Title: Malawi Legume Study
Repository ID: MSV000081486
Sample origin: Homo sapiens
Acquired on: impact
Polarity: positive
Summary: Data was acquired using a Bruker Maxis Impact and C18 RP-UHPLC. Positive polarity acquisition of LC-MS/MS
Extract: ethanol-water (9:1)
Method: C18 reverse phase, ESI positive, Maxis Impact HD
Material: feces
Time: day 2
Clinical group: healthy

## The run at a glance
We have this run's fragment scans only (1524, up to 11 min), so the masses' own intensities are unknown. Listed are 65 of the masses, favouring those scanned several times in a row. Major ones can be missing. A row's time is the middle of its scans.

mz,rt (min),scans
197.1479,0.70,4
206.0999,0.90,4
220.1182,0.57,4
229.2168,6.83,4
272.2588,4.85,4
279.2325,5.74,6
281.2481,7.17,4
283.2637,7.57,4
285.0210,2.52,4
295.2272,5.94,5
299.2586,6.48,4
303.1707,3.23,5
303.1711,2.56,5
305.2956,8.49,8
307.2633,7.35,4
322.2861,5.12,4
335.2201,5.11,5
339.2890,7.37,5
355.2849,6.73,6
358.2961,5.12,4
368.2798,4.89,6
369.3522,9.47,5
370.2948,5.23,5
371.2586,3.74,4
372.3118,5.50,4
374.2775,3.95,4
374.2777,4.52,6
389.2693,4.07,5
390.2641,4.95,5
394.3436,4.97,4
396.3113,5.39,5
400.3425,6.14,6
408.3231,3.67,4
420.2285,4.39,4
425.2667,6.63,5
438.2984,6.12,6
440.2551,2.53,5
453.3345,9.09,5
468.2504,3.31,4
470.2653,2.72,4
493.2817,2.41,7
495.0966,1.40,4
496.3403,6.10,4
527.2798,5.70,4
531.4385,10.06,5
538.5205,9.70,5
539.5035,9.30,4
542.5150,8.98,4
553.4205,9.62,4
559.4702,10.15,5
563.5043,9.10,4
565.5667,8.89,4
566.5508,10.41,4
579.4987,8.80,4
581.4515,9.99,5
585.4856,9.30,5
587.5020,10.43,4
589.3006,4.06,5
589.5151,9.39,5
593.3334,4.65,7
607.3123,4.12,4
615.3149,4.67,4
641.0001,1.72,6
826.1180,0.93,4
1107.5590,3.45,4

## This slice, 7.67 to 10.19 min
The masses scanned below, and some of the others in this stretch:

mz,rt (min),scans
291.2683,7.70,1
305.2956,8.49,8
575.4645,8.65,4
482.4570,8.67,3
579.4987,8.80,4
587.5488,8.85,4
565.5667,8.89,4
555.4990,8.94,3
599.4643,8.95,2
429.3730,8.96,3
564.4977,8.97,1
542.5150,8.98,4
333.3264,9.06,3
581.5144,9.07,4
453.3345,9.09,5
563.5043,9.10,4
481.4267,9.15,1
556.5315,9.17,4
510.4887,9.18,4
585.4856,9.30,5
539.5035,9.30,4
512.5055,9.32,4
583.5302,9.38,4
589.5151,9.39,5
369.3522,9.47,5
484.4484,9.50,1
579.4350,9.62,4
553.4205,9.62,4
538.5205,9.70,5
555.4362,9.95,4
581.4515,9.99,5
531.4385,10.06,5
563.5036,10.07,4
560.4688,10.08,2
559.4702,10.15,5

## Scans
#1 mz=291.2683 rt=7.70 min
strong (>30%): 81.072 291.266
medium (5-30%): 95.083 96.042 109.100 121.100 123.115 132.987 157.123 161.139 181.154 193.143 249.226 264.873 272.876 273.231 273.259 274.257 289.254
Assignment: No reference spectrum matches. No confident formula.

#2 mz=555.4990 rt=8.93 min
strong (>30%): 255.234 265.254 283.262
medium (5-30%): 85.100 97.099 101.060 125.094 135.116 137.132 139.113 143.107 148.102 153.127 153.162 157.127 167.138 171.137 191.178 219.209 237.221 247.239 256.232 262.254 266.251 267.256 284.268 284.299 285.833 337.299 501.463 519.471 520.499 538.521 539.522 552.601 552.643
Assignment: Best ion formula, uncertain: C34H67O5+. This scan alone may not settle the call.

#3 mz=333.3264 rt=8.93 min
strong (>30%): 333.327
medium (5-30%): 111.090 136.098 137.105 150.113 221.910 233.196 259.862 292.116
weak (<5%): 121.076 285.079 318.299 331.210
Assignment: Ion formula C22H41N2+; adduct and structure open. This scan alone may not settle the call.

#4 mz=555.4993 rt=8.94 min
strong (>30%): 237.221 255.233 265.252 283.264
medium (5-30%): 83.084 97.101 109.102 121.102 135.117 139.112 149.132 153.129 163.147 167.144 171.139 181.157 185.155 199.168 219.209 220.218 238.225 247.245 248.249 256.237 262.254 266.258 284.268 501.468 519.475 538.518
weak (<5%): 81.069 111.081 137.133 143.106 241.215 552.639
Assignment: [M+H]+ of C34H66O5; a weak lead is 11-(11-hydroxyhexadecanoyloxy)octadecanoic acid, CCCCCCCC(CCCCCCCCCC(=O)O)OC(=O)CCCCCCCCCC(O)CCCCC or something close to it.
Peaks:
83.084 C6H11+
97.101 C7H13+
109.102 C8H13+
121.102 C9H13+
135.117 C10H15+
137.133 C10H17+
139.112 C9H15O+
149.132 C11H17+
163.147 C12H19+
167.144 C11H19O+
171.139 C10H19O2+
237.221 C16H29O+
255.233 C16H31O2+
265.252 C18H33O+
283.264 C18H35O2+
501.468 C34H61O2+
519.475 C34H63O3+

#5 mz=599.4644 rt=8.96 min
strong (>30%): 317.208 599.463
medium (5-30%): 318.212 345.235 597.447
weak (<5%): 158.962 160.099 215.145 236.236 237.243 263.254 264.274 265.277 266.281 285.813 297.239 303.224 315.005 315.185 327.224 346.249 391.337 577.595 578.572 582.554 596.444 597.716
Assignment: Comes out with scan 4, and the two masses fit one molecule, C34H66O5, as [M+H]+ there and [M+2Na-H]+ here. Without that clue: Best ion formula, uncertain: C36H64NaO5+. This ion alone may not settle the call.

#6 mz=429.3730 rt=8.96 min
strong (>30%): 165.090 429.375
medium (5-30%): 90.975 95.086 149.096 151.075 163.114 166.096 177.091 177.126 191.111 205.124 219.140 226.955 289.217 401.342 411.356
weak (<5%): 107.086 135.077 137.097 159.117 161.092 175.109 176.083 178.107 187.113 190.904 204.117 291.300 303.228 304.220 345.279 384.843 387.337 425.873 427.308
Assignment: Ion formula C29H49O2+; adduct and structure open.

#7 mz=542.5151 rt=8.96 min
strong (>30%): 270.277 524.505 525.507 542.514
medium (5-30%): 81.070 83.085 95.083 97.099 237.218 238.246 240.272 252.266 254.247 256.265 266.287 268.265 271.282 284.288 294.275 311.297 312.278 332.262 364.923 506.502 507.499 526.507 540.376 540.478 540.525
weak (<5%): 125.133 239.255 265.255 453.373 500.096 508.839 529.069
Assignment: Likely formula C33H67NO4 ([M+H]+, ion C33H68NO4+).

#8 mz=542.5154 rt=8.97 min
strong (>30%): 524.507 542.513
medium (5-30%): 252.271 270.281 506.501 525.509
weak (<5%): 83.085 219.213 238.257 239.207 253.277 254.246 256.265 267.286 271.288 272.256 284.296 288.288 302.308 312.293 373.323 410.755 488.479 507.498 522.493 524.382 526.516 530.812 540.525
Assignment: Ion formula C33H68NO4+; adduct and structure open. This scan alone may not settle the call.

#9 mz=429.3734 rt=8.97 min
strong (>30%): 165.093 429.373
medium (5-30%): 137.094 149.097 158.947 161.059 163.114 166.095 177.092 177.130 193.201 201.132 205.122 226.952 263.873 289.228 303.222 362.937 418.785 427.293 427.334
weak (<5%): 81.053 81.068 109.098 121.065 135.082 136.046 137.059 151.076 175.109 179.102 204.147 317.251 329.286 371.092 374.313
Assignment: Ion formula C29H49O2+; adduct and structure open.

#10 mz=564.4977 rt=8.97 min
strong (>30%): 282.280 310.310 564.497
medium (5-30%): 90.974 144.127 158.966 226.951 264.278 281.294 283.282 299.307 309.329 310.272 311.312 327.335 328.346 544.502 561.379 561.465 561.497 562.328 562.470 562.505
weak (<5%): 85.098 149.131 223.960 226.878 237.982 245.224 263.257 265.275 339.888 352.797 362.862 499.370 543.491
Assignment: Comes out with scan 7, and together they fit one molecule, C33H67NO4, as [M+H]+ there and [M+Na]+ here. Tentatively the lipid Cer 33:0;O3 (C33H67NO4, [M+Na]+). This ion alone may not settle the call.
Peaks:
282.280 C18H36NO+
310.272 C17H37NNaO2+
310.310 C20H40NO+
564.497 C33H67NNaO4+ precursor

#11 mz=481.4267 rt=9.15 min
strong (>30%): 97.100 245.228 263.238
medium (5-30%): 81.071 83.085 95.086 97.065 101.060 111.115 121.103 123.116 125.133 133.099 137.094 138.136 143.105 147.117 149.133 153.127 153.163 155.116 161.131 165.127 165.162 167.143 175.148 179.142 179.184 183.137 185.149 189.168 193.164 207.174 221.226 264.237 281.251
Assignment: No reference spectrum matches. No confident formula. By mass alone: 167.143 C11H19O+, 149.133 C11H17+, 147.117 C11H15+, 101.060 C5H9O2+, 97.065 C6H9O+, 95.086 C7H11+, 83.085 C6H11+.

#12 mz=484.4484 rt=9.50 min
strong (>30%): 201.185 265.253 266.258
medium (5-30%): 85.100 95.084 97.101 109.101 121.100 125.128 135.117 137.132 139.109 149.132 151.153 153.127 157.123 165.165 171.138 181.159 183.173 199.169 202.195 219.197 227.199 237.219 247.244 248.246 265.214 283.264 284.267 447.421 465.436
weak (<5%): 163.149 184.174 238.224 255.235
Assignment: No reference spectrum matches. No confident formula. By mass alone: 157.123 C9H17O2+, 149.132 C11H17+, 137.132 C10H17+, 135.117 C10H15+, 121.100 C9H13+, 109.101 C8H13+, 97.101 C7H13+.

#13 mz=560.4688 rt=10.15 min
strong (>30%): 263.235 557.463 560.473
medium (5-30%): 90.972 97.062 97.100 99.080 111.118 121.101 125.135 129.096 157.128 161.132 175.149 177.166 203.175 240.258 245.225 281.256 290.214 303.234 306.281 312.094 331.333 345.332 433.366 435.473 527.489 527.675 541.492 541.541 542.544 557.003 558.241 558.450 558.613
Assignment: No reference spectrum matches. No confident formula. By mass alone: 161.132 C12H17+, 121.101 C9H13+, 99.080 C6H11O+.

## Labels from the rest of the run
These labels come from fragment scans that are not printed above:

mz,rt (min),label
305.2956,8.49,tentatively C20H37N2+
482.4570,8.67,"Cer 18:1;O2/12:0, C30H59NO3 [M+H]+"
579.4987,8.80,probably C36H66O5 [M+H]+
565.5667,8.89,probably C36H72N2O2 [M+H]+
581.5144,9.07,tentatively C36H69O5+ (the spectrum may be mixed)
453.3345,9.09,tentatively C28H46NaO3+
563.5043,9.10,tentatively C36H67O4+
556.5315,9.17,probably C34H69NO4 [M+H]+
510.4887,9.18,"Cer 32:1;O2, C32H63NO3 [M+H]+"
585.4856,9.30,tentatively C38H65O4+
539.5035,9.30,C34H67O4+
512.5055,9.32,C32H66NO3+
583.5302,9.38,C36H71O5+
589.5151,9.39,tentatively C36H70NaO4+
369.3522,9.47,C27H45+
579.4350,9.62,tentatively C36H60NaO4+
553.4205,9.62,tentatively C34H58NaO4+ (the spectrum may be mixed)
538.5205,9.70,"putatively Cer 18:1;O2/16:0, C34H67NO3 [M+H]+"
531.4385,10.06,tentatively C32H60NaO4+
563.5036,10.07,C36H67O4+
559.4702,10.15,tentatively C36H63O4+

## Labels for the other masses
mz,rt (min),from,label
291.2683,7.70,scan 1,unlabelled
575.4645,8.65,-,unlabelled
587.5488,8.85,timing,probably [M+Na]+ of the molecule that gives 565.5667 (C36H72N2O2)
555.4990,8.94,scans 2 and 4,"tentatively 11-(11-hydroxyhexadecanoyloxy)octadecanoic acid or an isomer, C34H66O5 [M+H]+"
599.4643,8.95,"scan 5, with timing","tentatively C36H64NaO5+, though it may just be [M+2Na-H]+ of the molecule that gives 555.4990 (C34H66O5)"
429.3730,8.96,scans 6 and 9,probably C29H49O2+
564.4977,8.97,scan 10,"tentatively Cer 33:0;O3, C33H67NO4 [M+Na]+"
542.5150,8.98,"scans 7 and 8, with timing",probably [M+H]+ of the molecule that gives 564.4977 (tentatively Cer 33:0;O3)
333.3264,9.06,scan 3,probably C22H41N2+
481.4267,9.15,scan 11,unlabelled
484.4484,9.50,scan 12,unlabelled
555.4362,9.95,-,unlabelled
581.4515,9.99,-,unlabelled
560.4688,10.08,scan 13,unlabelled

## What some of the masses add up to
- At 8.89 min, 2 masses probably come from one molecule, C36H72N2O2: 565.5667 [M+H]+ and 587.5488 [M+Na]+.
- At 8.97 min, 2 masses probably come from one molecule, tentatively Cer 33:0;O3 (C33H67NO4): 564.4977 [M+Na]+ and 542.5150 [M+H]+.